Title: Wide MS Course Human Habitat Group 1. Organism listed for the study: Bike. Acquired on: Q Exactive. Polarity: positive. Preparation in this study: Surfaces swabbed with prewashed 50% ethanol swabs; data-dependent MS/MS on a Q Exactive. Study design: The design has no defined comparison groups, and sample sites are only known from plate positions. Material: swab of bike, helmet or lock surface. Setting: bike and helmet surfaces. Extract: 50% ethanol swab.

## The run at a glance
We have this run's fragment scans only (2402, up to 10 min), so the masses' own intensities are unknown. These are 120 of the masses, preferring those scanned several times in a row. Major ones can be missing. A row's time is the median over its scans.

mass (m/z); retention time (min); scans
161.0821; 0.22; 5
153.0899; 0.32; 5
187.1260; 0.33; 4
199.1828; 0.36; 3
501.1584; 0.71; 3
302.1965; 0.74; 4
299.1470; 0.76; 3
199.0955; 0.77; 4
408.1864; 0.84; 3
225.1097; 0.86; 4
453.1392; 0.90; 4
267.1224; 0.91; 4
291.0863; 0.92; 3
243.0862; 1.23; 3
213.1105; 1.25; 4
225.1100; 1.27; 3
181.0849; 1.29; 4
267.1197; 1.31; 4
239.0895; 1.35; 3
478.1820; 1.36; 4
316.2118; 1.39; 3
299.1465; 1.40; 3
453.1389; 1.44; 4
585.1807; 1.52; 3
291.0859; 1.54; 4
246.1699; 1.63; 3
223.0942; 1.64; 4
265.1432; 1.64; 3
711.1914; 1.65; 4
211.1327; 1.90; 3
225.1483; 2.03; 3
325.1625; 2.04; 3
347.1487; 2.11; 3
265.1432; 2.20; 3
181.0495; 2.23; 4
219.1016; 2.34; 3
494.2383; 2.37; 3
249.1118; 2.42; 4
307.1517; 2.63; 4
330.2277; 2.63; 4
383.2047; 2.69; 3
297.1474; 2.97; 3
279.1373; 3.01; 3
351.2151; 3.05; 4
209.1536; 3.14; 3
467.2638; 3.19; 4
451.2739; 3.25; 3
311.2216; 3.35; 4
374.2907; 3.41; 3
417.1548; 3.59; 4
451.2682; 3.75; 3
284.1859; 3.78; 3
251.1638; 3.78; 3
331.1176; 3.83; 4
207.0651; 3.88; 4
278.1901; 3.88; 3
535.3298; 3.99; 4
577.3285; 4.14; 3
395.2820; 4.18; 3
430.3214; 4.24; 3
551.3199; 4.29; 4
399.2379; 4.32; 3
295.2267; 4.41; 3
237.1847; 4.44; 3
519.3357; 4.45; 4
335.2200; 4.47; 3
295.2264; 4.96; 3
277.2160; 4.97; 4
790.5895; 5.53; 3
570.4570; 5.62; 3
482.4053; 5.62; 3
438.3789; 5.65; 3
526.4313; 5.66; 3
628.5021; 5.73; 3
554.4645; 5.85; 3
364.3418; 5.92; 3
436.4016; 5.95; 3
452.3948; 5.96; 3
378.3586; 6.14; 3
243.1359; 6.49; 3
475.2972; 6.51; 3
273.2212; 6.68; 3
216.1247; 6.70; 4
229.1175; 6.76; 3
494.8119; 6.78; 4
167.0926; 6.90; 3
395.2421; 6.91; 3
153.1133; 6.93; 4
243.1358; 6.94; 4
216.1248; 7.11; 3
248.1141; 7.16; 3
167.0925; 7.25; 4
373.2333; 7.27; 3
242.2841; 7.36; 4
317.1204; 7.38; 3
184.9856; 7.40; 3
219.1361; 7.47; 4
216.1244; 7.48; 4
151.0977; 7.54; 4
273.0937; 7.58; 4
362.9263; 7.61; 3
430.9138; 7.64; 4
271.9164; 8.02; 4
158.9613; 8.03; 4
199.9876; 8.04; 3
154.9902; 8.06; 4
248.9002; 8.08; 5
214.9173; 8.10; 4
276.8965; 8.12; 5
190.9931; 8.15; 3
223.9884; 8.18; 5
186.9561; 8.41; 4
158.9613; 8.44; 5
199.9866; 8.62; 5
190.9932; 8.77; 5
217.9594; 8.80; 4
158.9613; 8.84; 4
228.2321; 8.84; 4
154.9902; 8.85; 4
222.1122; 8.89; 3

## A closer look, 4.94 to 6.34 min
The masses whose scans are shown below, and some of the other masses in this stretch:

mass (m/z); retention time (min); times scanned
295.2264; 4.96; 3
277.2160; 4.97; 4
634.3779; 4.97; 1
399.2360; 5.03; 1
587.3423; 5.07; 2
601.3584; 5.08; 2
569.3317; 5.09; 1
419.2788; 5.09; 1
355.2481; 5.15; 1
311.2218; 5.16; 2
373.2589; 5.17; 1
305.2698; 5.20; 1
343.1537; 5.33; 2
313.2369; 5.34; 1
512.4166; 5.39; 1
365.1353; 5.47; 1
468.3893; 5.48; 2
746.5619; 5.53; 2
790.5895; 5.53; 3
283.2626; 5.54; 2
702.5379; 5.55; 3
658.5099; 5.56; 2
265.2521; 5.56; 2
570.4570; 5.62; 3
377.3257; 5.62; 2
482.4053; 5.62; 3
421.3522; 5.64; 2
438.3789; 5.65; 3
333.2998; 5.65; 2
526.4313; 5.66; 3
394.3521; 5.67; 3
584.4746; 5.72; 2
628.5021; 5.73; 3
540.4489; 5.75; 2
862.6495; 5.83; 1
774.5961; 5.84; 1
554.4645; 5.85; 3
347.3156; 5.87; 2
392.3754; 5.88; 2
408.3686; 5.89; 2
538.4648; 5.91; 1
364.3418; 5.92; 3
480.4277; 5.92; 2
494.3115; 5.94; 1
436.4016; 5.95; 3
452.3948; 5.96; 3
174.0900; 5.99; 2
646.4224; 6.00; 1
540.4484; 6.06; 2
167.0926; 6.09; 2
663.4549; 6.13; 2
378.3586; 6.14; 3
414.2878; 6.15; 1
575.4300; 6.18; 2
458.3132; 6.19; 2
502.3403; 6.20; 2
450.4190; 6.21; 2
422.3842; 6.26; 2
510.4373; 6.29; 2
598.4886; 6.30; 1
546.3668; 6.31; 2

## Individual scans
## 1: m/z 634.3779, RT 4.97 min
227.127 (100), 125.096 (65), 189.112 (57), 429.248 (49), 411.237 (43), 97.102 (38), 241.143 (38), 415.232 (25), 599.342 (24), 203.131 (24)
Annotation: The ion is C31H56NO12+. (p = 0.99).
Peaks: 599.342 C31H51O11+ (loss of H2O + NH3); 429.248 C22H37O8+; 415.232 C21H35O8+; 411.237 C22H35O7+; 241.143 C13H21O4+; 227.127 C12H19O4+; 203.131 C13H17NO+•; 189.112 C9H17O4+; 97.102 C7H13+

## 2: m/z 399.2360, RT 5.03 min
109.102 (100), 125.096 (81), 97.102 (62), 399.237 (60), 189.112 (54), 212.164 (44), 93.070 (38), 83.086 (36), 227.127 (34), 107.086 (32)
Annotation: The ion is C21H35O7+. May be an in-source fragment. (p = 0.94).
Peaks: 399.237 C21H35O7+ precursor; 227.127 C12H19O4+; 189.112 C9H17O4+; 109.102 C8H13+; 107.086 C8H11+; 97.102 C7H13+; 93.070 C7H9+; 83.086 C6H11+

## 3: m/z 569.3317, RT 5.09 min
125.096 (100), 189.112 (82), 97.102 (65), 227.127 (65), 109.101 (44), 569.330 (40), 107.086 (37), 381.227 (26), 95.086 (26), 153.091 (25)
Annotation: Precursor ion composition C30H49O10+; no structure assigned.
Peaks: 569.330 C30H49O10+ precursor; 381.227 C21H33O6+; 227.127 C12H19O4+; 189.112 C9H17O4+; 153.091 C9H13O2+; 109.101 C8H13+; 107.086 C8H11+; 97.102 C7H13+; 95.086 C7H11+

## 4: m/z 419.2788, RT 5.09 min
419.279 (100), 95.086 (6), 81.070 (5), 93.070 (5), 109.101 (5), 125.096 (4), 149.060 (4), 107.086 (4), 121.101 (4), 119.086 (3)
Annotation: Formula only (level 4): ion C25H39O5+; adduct uncertain.
Peaks: 419.279 C25H39O5+ precursor; 149.060 C9H9O2+; 119.086 C9H11+; 109.101 C8H13+; 107.086 C8H11+; 95.086 C7H11+; 93.070 C7H9+; 81.070 C6H9+

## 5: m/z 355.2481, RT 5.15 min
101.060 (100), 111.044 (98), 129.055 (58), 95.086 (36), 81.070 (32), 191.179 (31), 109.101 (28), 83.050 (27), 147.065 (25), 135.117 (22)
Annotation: The ion is C20H35O5+. (p = 1.00).
Peaks: 191.179 C14H23+; 147.065 C6H11O4+; 135.117 C10H15+; 129.055 C6H9O3+; 111.044 C6H7O2+; 109.101 C8H13+; 101.060 C5H9O2+; 95.086 C7H11+; 83.050 C5H7O+; 81.070 C6H9+

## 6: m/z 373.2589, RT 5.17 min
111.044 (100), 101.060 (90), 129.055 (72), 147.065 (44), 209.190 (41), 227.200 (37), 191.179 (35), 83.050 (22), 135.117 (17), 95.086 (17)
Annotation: Ion C20H37O6+, likely [M+H]+ of C20H36O6; structure open. (p = 0.98).
Peaks: 227.200 C14H27O2+; 209.190 C14H25O+; 191.179 C14H23+; 147.065 C6H11O4+; 135.117 C10H15+; 129.055 C6H9O3+; 111.044 C6H7O2+; 101.060 C5H9O2+; 95.086 C7H11+; 83.050 C5H7O+

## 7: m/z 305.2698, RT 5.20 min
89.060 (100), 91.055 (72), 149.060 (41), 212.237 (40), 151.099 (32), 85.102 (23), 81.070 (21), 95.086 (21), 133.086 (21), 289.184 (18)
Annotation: Ion C17H37O4+, likely [M+H]+ of C17H36O4; structure open. (p = 0.96). Likely class: Organooxygen compounds.
Peaks: 95.086 C7H11+; 91.055 C7H7+; 85.102 C6H13+; 81.070 C6H9+
Candidates for C17H36O4 [M+H]+, with the chance of each: 2-[2-(2-undecoxyethoxy)ethoxy]ethanol, CCCCCCCCCCCOCCOCCOCCO: 0.47; none of these: 0.53

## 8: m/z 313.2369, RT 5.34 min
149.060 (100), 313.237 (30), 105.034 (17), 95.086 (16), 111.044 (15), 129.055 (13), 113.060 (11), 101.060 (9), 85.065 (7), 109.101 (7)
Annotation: The ion is C18H33O4+. (p = 0.90).
Peaks: 313.237 C18H33O4+ precursor; 149.060 C9H9O2+; 129.055 C6H9O3+; 113.060 C6H9O2+; 111.044 C6H7O2+; 109.101 C8H13+; 105.034 C7H5O+; 101.060 C5H9O2+; 95.086 C7H11+; 85.065 C5H9O+

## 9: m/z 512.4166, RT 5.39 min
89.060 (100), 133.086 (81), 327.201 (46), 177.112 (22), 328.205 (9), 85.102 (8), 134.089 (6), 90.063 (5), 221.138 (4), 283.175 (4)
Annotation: Ion C26H58NO8+, likely [M+NH4]+ of C26H54O8; structure open. (p = 0.93). Likely class: Organooxygen compounds.
Peaks: 327.201 C14H31O8+; 283.175 C12H27O7+; 221.138 C10H21O5+; 177.112 C8H17O4+; 133.086 C6H13O3+; 89.060 C4H9O2+; 85.102 C6H13+

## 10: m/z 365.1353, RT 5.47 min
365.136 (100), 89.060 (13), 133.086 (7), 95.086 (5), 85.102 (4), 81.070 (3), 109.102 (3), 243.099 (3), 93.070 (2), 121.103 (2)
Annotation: Ion C20H22NaO5+, likely [M+Na]+ of C20H22O5; structure open. (p = 0.92).
Peaks: 365.136 C20H22NaO5+ precursor; 243.099 C13H16NaO3+; 109.102 C8H13+; 95.086 C7H11+; 93.070 C7H9+; 85.102 C6H13+; 81.070 C6H9+

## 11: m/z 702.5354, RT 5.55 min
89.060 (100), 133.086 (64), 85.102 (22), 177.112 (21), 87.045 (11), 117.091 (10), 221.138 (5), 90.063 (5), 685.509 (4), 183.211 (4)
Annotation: Ion C35H76NO12+, likely [M+NH4]+ of C35H72O12; structure open. (p = 0.92). Likely class: Organooxygen compounds.
Peaks: 685.509 C35H73O12+ (loss of NH3); 221.138 C10H21O5+; 183.211 C13H27+; 177.112 C8H17O4+; 133.086 C6H13O3+; 117.091 C6H13O2+; 89.060 C4H9O2+; 87.045 C4H7O2+; 85.102 C6H13+

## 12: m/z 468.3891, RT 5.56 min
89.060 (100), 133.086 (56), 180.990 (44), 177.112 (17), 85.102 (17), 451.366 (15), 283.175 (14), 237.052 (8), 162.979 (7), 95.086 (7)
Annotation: Ion C24H54NO7+, likely [M+NH4]+ of C24H50O7; structure open. (p = 0.94). Likely class: Organooxygen compounds.
Peaks: 451.366 C24H51O7+ (loss of NH3); 283.175 C12H27O7+; 95.086 C7H11+; 85.102 C6H13+
Candidates for C24H50O7 [M+NH4]+, with the chance of each: Hexaethylene glycol monododecyl ether, CCCCCCCCCCCCOCCOCCOCCOCCOCCOCCO: 0.44; none of these: 0.56

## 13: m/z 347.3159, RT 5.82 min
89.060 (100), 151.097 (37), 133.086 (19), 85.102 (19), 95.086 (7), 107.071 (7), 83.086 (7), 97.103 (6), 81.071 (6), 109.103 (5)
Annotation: The ion is C20H43O4+. (p = 1.00). Likely class: Organooxygen compounds.
Peaks: 151.097 C6H15O4+; 107.071 C4H11O3+; 95.086 C7H11+; 85.102 C6H13+; 83.086 C6H11+

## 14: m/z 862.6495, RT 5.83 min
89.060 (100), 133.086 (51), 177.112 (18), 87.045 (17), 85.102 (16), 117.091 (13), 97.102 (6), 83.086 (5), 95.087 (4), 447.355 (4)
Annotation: Ion C43H92NO15+, likely [M+NH4]+ of C43H88O15; structure open. (p = 0.95). Likely class: Organooxygen compounds.
Peaks: 177.112 C8H17O4+; 133.086 C6H13O3+; 117.091 C6H13O2+; 97.102 C7H13+; 89.060 C4H9O2+; 87.045 C4H7O2+; 85.102 C6H13+; 83.086 C6H11+

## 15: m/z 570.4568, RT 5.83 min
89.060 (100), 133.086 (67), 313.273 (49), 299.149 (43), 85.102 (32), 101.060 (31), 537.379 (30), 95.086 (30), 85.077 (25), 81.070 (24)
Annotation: Ion C29H64NO9+, likely [M+NH4]+ of C29H60O9; structure open. (p = 0.93). Likely class: Organooxygen compounds.
Peaks: 313.273 C19H37O3+; 133.086 C6H13O3+; 101.060 C5H9O2+; 95.086 C7H11+; 89.060 C4H9O2+; 85.102 C6H13+; 81.070 C6H9+
Candidates for C29H60O9 [M+NH4]+, with the chance of each: CCCCCCCCCCCCCOCCOCCOCCOCCOCCOCCOCCOCCO: 0.20; CC(C)CCCCCCCCCCOCCOCCOCCOCCOCCOCCOCCOCCO: 0.03; none of these: 0.77

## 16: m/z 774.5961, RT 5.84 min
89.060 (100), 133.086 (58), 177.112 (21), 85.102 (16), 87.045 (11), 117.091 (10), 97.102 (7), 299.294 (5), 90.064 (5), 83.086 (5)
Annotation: Ion C39H84NO13+, likely [M+NH4]+ of C39H80O13; structure open. (p = 0.98). Likely class: Organooxygen compounds.
Peaks: 177.112 C8H17O4+; 133.086 C6H13O3+; 117.091 C6H13O2+; 97.102 C7H13+; 89.060 C4H9O2+; 87.045 C4H7O2+; 85.102 C6H13+; 83.086 C6H11+
Candidates for C39H80O13 [M+NH4]+, with the chance of each: CCCCCCCCCCCCCCCOCCOCCOCCOCCOCCOCCOCCOCCOCCOCCOCCOCCO: 0.49; none of these: 0.51

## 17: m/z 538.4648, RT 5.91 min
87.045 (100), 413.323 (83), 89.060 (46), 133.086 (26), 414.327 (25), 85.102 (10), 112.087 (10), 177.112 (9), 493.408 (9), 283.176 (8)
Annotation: [M+NH4]+ of C29H60O7; probably CCCCCCCCCCCCCCCCCOCCOCCOCCOCCOCCOCCO or a near isomer. (p = 0.72).
Peaks: 283.176 C12H27O7+; 87.045 C4H7O2+; 85.102 C6H13+

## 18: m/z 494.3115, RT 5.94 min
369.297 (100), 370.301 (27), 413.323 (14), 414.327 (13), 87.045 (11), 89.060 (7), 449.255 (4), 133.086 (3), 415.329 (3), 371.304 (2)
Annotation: Low-mass fragments fit 89.060 C4H9O2+, 87.045 C4H7O2+. No confident formula. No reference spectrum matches.

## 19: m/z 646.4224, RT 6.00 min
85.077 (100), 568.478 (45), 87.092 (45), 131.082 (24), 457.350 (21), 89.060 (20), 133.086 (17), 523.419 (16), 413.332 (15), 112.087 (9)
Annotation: Low-mass fragments fit 133.086 C6H13O3+, 131.082 C5H11N2O2+, 112.087 C5H10N3+, 89.060 C4H9O2+, 87.092 C4H11N2+, 85.077 C4H9N2+. Commonly read as 133.086 (polyethylene glycol unit), 89.060 (polyethylene glycol unit), though other structures fit. No confident formula. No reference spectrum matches.

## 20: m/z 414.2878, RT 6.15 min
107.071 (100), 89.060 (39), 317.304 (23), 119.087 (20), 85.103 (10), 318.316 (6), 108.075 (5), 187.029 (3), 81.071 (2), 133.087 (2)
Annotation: Ion C19H44NO6S+, likely [M+NH4]+ of C19H40O6S; structure open. Another ion of the same compound would help confirm this. (p = 0.91).
Peaks: 317.304 C19H41O3+ (loss of H3NO3S); 107.071 C4H11O3+; 89.060 C4H9O2+

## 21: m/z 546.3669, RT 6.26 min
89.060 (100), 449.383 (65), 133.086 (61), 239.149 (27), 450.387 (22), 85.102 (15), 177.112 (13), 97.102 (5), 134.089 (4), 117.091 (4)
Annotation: Ion C25H56NO9S+, likely [M+NH4]+ of C25H52O9S; structure open. (p = 0.93). Likely class: Organic sulfuric acids and derivatives.
Peaks: 449.383 C25H53O6+ (loss of H3NO3S); 239.149 C10H23O6+; 177.112 C8H17O4+; 133.086 C6H13O3+; 117.091 C6H13O2+; 97.102 C7H13+; 89.060 C4H9O2+; 85.102 C6H13+
Candidates for C25H52O9S [M+NH4]+, with the chance of each: CCCCCCCCCCCCCCCOCCOCCOCCOCCOCCOS(=O)(=O)O: 0.47; none of these: 0.53

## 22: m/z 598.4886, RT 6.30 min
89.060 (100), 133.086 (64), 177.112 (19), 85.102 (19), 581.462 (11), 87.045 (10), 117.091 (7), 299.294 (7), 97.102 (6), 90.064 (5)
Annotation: The ion is C31H68NO9+. (p = 1.00). Likely class: Organooxygen compounds.
Peaks: 581.462 C31H65O9+ (loss of NH3); 299.294 C19H39O2+; 117.091 C6H13O2+; 97.102 C7H13+; 87.045 C4H7O2+; 85.102 C6H13+

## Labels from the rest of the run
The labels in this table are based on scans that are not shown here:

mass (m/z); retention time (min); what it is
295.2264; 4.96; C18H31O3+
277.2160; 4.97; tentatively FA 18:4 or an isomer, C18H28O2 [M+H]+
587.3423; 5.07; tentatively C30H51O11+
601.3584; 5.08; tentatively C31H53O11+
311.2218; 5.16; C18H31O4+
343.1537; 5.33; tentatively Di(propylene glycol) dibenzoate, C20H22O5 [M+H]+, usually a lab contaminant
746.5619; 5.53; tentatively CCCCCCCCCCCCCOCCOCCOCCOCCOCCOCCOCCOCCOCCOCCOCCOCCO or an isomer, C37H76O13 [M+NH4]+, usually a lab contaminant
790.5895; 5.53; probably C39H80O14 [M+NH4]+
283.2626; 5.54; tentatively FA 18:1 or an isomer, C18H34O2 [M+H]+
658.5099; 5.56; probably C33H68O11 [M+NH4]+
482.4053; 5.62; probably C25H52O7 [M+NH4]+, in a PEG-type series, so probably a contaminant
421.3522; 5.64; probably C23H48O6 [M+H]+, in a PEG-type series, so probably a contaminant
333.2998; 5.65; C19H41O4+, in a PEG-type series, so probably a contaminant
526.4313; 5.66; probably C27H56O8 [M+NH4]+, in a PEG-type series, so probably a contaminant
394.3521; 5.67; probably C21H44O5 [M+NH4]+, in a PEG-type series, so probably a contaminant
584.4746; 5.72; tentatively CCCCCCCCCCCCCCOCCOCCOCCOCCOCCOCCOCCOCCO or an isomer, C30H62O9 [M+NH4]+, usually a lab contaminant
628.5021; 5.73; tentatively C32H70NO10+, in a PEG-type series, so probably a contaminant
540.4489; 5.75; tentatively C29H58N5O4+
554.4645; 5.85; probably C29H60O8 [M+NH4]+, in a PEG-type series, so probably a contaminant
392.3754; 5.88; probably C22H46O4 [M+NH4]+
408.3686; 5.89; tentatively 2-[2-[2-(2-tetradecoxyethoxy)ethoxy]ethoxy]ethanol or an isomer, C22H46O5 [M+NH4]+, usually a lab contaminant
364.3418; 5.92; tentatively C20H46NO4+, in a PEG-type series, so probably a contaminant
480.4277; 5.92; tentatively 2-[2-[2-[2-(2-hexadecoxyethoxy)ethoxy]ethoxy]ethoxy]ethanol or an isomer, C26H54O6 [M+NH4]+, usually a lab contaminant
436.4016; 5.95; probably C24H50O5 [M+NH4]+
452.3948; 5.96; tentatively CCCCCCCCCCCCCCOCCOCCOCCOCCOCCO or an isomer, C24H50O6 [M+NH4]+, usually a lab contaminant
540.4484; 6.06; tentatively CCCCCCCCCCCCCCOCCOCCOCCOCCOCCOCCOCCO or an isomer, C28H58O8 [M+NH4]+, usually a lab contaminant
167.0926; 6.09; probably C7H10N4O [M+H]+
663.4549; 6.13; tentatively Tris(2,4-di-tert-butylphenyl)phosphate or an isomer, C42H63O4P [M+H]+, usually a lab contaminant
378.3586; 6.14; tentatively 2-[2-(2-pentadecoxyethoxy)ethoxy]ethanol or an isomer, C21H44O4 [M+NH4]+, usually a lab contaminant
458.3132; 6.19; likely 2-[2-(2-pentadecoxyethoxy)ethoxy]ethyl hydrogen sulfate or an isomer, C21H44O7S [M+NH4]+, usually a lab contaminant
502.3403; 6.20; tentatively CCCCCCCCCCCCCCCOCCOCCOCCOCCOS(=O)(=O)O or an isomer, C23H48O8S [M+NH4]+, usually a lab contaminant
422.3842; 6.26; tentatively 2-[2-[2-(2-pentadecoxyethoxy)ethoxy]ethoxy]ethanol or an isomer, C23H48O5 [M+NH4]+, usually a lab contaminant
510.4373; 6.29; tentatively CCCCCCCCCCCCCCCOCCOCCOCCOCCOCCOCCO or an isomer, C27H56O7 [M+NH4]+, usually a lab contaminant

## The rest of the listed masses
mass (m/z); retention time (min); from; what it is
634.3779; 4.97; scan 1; C31H56NO12+
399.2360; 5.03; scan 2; C21H35O7+
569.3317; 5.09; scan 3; C30H49O10+
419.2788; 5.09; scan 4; C25H39O5+
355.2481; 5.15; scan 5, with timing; probably [M+H-H2O]+ of the molecule that gives 373.2589 (C20H36O6)
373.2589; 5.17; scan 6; probably C20H36O6 [M+H]+
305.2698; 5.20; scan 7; probably C17H36O4 [M+H]+
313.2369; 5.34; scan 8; C18H33O4+
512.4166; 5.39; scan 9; probably C26H54O8 [M+NH4]+, in a PEG-type series, so probably a contaminant
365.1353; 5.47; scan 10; probably C20H22O5 [M+Na]+
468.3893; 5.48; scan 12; probably C24H50O7 [M+NH4]+, in a PEG-type series, so probably a contaminant
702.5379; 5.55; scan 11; probably C35H72O12 [M+NH4]+
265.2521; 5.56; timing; probably [M+H-H2O]+ of the molecule that gives 283.2626 (tentatively FA 18:1 or an isomer)
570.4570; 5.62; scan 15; probably C29H60O9 [M+NH4]+, in a PEG-type series, so probably a contaminant
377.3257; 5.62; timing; probably [M+H]+ of the molecule that gives 394.3521 (C21H44O5), in a PEG-type series, so probably a contaminant
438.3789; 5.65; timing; probably [M+NH4]+ of the molecule that gives 421.3522 (C23H48O6), in a PEG-type series, so probably a contaminant
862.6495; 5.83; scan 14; probably C43H88O15 [M+NH4]+, in a PEG-type series, so probably a contaminant
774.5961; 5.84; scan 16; probably C39H80O13 [M+NH4]+, in a PEG-type series, so probably a contaminant
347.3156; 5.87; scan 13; C20H43O4+
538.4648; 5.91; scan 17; likely CCCCCCCCCCCCCCCCCOCCOCCOCCOCCOCCOCCO or an isomer, C29H60O7 [M+NH4]+, usually a lab contaminant
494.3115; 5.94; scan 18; unassigned
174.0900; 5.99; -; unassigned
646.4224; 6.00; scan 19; unassigned
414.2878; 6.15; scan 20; probably C19H40O6S [M+NH4]+, in a PEG-type series, so probably a contaminant
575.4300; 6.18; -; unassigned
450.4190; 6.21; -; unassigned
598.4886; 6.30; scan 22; C31H68NO9+, in a PEG-type series, so probably a contaminant
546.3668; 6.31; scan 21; probably C25H52O9S [M+NH4]+, in a PEG-type series, so probably a contaminant

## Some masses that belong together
- At 5.17 min, 2 masses probably come from one molecule, C20H36O6: 373.2589 [M+H]+ and 355.2481 [M+H-H2O]+.
- At 5.54 min, 2 masses probably come from one molecule, tentatively FA 18:1 or an isomer (C18H34O2): 283.2626 [M+H]+ and 265.2521 [M+H-H2O]+.
- At 5.64 min, 2 masses probably come from one molecule, C23H48O6, in a PEG-type series, so probably a contaminant: 421.3522 [M+H]+ and 438.3789 [M+NH4]+.
- At 5.67 min, 2 masses probably come from one molecule, C21H44O5, in a PEG-type series, so probably a contaminant: 394.3521 [M+NH4]+ and 377.3257 [M+H]+.